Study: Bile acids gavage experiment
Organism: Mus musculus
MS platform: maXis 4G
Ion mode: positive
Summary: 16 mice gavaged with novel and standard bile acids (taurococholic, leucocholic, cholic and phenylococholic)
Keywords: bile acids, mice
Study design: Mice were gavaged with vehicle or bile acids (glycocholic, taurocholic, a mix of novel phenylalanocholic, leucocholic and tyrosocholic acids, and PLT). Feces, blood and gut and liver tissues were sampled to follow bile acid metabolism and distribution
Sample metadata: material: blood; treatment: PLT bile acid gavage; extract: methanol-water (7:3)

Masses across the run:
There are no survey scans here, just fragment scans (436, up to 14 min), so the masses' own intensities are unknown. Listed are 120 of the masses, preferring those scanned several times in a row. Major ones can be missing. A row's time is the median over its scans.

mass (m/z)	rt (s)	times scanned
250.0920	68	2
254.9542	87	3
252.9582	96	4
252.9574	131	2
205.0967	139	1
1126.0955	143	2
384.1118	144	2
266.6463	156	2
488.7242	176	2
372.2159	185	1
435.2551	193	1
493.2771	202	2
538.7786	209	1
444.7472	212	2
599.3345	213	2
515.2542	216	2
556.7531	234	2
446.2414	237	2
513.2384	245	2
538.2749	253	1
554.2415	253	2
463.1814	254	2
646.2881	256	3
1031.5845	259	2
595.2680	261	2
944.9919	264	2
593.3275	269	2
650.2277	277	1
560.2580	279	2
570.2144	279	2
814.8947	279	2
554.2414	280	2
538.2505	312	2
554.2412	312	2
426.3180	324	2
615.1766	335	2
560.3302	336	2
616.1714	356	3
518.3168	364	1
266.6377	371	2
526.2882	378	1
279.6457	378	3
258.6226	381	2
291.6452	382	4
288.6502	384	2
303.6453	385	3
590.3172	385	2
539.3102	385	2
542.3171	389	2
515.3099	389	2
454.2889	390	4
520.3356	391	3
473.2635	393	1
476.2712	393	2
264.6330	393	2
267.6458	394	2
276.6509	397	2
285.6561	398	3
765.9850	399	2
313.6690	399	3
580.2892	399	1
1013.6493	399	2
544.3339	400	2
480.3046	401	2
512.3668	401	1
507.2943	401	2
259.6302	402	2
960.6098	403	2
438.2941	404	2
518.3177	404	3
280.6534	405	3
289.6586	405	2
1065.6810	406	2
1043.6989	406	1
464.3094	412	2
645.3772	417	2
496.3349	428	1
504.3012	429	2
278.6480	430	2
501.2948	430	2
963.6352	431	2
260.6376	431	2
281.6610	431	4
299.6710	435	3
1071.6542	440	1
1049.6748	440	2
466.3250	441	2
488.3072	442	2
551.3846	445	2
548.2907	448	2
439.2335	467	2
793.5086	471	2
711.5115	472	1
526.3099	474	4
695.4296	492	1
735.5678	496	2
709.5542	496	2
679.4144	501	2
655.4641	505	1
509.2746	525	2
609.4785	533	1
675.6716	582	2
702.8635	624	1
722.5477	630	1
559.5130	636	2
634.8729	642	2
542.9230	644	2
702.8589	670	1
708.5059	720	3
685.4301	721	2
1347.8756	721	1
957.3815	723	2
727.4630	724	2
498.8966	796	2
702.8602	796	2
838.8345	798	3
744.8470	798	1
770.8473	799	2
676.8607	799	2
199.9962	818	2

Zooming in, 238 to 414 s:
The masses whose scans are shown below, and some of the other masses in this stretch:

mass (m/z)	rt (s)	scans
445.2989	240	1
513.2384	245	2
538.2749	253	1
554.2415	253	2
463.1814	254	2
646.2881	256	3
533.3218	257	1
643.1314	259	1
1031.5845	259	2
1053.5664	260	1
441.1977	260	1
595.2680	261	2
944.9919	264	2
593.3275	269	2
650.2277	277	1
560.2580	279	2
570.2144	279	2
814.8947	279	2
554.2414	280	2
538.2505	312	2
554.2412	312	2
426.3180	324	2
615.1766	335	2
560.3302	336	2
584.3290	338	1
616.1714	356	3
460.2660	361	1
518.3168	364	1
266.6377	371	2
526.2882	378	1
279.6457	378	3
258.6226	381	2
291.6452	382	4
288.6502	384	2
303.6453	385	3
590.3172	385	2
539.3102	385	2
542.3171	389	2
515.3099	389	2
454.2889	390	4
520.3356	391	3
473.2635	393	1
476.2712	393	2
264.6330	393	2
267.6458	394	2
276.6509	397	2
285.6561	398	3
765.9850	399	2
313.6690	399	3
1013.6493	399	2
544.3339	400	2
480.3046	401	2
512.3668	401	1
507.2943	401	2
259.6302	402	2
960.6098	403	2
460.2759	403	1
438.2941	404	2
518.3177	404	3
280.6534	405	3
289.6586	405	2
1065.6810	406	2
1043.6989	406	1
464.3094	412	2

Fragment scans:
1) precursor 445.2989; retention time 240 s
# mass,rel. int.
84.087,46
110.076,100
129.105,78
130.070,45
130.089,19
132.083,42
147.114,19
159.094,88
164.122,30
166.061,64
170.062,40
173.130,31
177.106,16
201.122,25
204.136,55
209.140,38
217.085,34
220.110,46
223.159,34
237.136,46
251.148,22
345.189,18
Best ion formula, uncertain: C21H41N4O6+. This scan alone may not settle the call. Some main peaks are unassigned, so the spectrum may be mixed.

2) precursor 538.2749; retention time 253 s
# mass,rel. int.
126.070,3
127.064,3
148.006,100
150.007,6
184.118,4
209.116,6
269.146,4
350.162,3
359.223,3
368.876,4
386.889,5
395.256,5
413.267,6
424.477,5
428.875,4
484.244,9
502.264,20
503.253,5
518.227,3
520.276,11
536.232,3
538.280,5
Best ion formula, uncertain: C26H45NNaO7S+. (p = 0.59).
Fragment ions: 538.280 precursor; 413.267 C24H38NaO4+; 209.116 C10H18NaO3+; 148.006 C4H6NO3S+

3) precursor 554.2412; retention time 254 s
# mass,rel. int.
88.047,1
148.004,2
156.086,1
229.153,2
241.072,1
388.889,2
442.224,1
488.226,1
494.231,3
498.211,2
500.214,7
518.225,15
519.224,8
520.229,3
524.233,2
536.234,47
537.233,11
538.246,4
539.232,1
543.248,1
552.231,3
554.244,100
Mass differences fit 2 H2O to 518.225, 3 H2O to 500.214.

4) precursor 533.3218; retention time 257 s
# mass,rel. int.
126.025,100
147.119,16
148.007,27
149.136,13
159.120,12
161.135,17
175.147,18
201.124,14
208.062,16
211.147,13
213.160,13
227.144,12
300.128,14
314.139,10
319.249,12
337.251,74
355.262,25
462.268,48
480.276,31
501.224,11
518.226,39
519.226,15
Ion C26H49N2O7S+, likely [M+NH4]+ of C26H45NO7S; structure open.

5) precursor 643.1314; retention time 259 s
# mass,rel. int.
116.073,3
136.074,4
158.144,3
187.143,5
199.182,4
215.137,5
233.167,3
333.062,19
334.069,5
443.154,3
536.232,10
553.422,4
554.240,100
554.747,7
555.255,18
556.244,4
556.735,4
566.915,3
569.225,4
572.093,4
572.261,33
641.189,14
Best ion formula, uncertain: C24H28N8NaO8S2+. This scan alone may not settle the call. Some main peaks are unassigned, so the spectrum may be mixed.

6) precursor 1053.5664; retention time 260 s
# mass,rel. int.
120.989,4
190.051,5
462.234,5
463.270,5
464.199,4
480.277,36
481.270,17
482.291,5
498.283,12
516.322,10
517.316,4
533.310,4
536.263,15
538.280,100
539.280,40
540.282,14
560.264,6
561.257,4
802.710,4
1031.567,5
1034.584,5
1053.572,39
Appears at about the same time as scan 4, and the two masses fit one molecule, C26H45NO7S, as [M+NH4]+ there and [2M+Na]+ here. That would make the ion C52H90N2NaO14S2+.

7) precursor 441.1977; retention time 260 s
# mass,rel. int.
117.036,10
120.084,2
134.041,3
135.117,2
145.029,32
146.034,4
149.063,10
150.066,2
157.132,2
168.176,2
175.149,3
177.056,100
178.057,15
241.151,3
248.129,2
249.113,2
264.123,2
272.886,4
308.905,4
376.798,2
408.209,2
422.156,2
Best ion formula, uncertain: C24H29N2O6+. This scan alone may not settle the call.

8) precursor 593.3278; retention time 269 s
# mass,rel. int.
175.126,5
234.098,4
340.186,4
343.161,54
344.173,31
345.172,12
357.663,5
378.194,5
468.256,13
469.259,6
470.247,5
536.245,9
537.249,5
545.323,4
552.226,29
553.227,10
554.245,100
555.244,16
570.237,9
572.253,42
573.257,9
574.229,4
Ion C33H45N4O6+, likely [M+H]+ of C33H44N4O6; structure open. Some main peaks are unassigned, so the spectrum may be mixed.

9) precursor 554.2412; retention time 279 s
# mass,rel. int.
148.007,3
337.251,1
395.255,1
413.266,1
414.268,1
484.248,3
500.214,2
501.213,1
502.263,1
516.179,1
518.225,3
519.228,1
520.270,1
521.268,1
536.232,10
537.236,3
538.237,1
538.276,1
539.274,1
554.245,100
Mass differences fit 2 H2O to 518.225, 3 H2O to 500.214.

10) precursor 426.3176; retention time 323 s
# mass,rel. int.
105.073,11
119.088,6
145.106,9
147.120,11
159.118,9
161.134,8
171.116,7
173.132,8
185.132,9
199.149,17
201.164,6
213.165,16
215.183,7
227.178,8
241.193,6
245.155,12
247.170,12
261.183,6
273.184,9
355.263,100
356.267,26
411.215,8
Likely cholic acid, CC(CCC(=O)O)C1CCC2C3C(O)CC4CC(O)CCC4(C)C3CC(O)C12C or a close isomer (C24H40O5, [M+NH4]+). This scan alone may not settle the call. (p = 0.83).
Possible structures for C24H40O5 [M+NH4]+ (probability): 0.25 cholic acid, CC(CCC(=O)O)C1CCC2C3C(O)CC4CC(O)CCC4(C)C3CC(O)C12C; 0.10 avicholic acid, CC(CCC(=O)O)C1C(O)CC2C3C(O)CC4CC(O)CCC4(C)C3CCC21C; 0.07 CC(CCC(=O)O)C1CCC2C3C(O)CC4CC(O)CCC4(C)C3C(O)CC12C; 0.04 CC(C(=O)O)C(C)C1CCC2C3C(O)CC4CC(O)CCC4(C)C3CC(O)C12C; 0.54 other
Fragment ions: 355.263 C24H35O2+; 213.165 C16H21+; 201.164 C15H21+; 199.149 C15H19+; 185.132 C14H17+; 173.132 C13H17+; 159.118 C12H15+

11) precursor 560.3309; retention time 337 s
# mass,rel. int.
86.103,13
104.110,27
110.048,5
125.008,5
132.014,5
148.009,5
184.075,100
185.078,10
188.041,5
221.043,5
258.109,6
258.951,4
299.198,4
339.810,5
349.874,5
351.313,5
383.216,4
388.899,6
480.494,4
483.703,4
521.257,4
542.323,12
Best ion formula, uncertain: C28H51NO8P+.

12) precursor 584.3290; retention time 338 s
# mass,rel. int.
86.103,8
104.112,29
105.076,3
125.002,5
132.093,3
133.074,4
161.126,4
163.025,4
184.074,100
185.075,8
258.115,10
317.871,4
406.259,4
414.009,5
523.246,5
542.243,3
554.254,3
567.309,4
Likely the lipid PC 22:5 (C30H50NO8P, [M+H]+). This scan alone may not settle the call. (p = 0.78).
Fragment ions: 406.259 C23H36NO5+; 184.074 C5H15NO4P+

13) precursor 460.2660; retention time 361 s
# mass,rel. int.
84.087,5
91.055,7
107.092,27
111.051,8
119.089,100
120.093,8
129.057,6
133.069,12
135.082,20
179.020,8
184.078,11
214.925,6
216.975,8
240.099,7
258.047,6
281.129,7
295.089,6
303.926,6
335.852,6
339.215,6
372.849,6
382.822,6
Best ion formula, uncertain: C26H38NO6+. This scan alone may not settle the call. Some main peaks are unassigned, so the spectrum may be mixed.

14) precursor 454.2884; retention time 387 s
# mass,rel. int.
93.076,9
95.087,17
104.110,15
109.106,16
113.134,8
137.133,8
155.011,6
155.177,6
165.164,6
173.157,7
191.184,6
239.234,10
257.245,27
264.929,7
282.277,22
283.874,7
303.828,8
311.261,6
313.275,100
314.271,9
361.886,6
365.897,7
Level 3: LPE 16:0 | C21H44NO7P | [M+H]+. Branching and the place of the chain on the backbone are not determined.
Fragment ions: 165.164 C12H21+; 155.011 C3H8O5P+; 137.133 C10H17+

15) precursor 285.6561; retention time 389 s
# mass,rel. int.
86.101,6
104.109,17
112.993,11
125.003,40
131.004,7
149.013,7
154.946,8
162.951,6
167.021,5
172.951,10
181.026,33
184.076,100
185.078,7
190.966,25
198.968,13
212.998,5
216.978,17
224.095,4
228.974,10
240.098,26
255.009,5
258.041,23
Likely inorganic or metal-containing ion. This scan alone may not settle the call. (p = 0.73)

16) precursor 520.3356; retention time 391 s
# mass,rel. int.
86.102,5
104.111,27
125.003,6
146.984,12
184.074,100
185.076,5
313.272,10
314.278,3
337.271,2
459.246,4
Tentatively the lipid LPC 18:2 (C26H50NO7P, [M+H]+). (p = 0.54).
Fragment ions: 184.074 C5H15NO4P+; 146.984 C4H4O4P+

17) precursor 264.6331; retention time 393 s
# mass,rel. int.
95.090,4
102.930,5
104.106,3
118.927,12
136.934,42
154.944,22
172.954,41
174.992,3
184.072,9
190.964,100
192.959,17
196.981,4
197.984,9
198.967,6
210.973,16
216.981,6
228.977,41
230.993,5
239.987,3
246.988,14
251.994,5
Likely inorganic or metal-containing ion. (p = 0.80)

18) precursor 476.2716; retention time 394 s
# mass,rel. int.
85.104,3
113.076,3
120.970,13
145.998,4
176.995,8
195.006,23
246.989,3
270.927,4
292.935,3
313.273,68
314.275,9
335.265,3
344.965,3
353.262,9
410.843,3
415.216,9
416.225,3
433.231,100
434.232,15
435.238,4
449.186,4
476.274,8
Elutes with scan 14, and the two masses fit one molecule, C21H44NO7P, as [M+H]+ there and [M+Na]+ here. That would make the ion C21H44NNaO7P+.

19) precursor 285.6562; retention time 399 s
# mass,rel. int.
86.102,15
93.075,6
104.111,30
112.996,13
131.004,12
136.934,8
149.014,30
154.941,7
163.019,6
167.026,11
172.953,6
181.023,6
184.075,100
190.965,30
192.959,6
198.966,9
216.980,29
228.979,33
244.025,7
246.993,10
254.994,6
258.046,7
Likely inorganic or metal-containing ion. This scan alone may not settle the call. (p = 0.56)

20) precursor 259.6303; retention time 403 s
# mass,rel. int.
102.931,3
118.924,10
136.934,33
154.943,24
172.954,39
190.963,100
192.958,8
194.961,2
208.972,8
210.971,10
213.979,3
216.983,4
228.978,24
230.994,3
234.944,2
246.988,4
Likely inorganic or metal-containing ion. (p = 0.80)

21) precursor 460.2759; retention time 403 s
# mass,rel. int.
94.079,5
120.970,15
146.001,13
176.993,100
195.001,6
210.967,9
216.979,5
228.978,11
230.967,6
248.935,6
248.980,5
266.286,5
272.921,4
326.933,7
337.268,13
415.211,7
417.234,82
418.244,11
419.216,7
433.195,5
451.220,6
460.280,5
Tentatively the lipid LPE O-16:1 (C21H44NO6P, [M+Na]+). (p = 0.60).
Fragment ions: 460.280 precursor; 266.286 C18H36N+; 176.993 C3H7NaO5P+; 146.001 C4H5NO3P+

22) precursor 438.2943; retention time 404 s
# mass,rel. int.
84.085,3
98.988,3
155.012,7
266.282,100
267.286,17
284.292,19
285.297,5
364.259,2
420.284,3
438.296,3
Elutes with scan 21, and together they fit one molecule, C21H44NO6P, as [M+Na]+ there and [M+H]+ here. That would make the ion C21H45NO6P+.

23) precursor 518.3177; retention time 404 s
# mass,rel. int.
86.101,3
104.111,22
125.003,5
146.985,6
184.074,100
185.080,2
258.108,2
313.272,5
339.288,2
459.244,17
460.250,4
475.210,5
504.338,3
Ion formula C24H50NNaO7P+; adduct and structure open. This scan alone may not settle the call. (p = 0.98).
Fragment ions: 146.985 C4H4O4P+

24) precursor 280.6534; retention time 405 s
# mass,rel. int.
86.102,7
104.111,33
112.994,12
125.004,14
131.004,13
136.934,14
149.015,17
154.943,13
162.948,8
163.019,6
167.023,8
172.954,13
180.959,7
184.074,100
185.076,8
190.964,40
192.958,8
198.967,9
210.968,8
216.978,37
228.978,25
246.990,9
Likely inorganic or metal-containing ion. This scan alone may not settle the call. (p = 0.78)

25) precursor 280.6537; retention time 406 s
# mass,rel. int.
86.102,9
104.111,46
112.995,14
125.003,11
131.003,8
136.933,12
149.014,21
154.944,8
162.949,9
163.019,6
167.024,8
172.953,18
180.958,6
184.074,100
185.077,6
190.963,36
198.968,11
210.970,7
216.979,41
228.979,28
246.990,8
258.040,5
Likely inorganic or metal-containing ion. This scan alone may not settle the call. (p = 0.74)

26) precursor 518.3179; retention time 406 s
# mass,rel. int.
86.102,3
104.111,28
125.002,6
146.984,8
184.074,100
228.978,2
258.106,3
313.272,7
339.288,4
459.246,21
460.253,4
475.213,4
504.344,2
Ion formula C24H50NNaO7P+; adduct and structure open. (p = 0.97). Class: Glycerophospholipids. This scan alone may not settle the call.
Fragment ions: 339.288 C19H40NaO3+; 146.984 C4H4O4P+

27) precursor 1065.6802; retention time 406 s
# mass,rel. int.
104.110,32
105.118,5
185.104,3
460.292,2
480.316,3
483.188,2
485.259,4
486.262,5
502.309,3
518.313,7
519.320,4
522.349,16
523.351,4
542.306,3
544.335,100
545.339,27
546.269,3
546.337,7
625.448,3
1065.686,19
Ion formula C52H104N2NaO14P2+; adduct and structure open. Some main peaks are unassigned, so the spectrum may be mixed.

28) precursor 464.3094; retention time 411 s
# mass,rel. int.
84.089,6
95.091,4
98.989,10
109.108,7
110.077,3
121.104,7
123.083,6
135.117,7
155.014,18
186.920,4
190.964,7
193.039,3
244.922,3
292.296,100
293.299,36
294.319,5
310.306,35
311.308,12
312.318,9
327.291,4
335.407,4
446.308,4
Ion formula C23H47NO6P+; adduct and structure open. This scan alone may not settle the call.

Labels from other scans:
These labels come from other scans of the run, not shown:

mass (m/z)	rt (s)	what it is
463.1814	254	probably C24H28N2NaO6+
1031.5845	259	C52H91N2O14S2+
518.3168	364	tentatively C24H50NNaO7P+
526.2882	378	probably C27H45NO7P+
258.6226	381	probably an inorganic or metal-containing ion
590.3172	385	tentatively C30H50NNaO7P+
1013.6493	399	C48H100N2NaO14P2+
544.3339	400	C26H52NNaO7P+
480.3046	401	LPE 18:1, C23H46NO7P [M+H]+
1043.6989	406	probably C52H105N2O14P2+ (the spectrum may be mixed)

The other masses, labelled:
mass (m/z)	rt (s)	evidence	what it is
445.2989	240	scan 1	tentatively C21H41N4O6+ (the spectrum may be mixed)
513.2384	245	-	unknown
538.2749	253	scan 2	tentatively C26H45NNaO7S+
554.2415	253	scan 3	unknown
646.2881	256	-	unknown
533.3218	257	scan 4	probably C26H45NO7S [M+NH4]+
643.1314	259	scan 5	tentatively C24H28N8NaO8S2+ (the spectrum may be mixed)
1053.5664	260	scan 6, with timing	probably [2M+Na]+ of the molecule that gives 533.3218 (C26H45NO7S)
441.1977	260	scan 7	tentatively C24H29N2O6+
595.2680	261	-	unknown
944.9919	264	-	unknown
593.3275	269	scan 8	probably C33H44N4O6 [M+H]+ (the spectrum may be mixed)
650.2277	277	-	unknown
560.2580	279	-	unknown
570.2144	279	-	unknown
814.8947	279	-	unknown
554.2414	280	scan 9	unknown
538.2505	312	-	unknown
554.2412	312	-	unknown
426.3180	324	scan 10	likely cholic acid or an isomer, C24H40O5 [M+NH4]+
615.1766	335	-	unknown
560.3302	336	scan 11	tentatively C28H51NO8P+
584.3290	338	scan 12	likely PC 22:5, C30H50NO8P [M+H]+
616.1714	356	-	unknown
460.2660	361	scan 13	tentatively C26H38NO6+ (the spectrum may be mixed)
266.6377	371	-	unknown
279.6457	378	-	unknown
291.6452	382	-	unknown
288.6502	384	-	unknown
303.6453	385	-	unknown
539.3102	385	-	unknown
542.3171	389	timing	probably [M+Na]+ of the molecule that gives 520.3356 (tentatively LPC 18:2)
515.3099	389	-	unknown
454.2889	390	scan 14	LPE 16:0, C21H44NO7P [M+H]+
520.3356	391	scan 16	tentatively LPC 18:2, C26H50NO7P [M+H]+
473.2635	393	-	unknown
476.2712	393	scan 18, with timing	probably [M+Na]+ of the molecule that gives 454.2889 (LPE 16:0)
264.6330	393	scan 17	probably an inorganic or metal-containing ion
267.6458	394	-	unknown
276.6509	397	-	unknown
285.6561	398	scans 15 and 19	probably an inorganic or metal-containing ion
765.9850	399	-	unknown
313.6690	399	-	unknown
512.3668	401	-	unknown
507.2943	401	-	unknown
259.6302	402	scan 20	probably an inorganic or metal-containing ion
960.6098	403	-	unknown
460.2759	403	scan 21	tentatively LPE O-16:1, C21H44NO6P [M+Na]+
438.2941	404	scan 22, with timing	probably [M+H]+ of the molecule that gives 460.2759 (tentatively LPE O-16:1)
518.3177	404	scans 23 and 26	probably C24H50NNaO7P+
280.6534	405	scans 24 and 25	probably an inorganic or metal-containing ion
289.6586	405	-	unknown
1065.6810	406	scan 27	probably C52H104N2NaO14P2+ (the spectrum may be mixed)
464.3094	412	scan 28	probably C23H47NO6P+

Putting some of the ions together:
- At 257 s, 2 masses probably come from one molecule, C26H45NO7S: 533.3218 [M+NH4]+ and 1053.5664 [2M+Na]+.
- At 390 s, 2 masses probably come from one molecule, LPE 16:0 (C21H44NO7P): 454.2889 [M+H]+ and 476.2712 [M+Na]+.
- At 391 s, 2 masses probably come from one molecule, tentatively LPC 18:2 (C26H50NO7P): 520.3356 [M+H]+ and 542.3171 [M+Na]+.
- At 403 s, 2 masses probably come from one molecule, tentatively LPE O-16:1 (C21H44NO6P): 460.2759 [M+Na]+ and 438.2941 [M+H]+.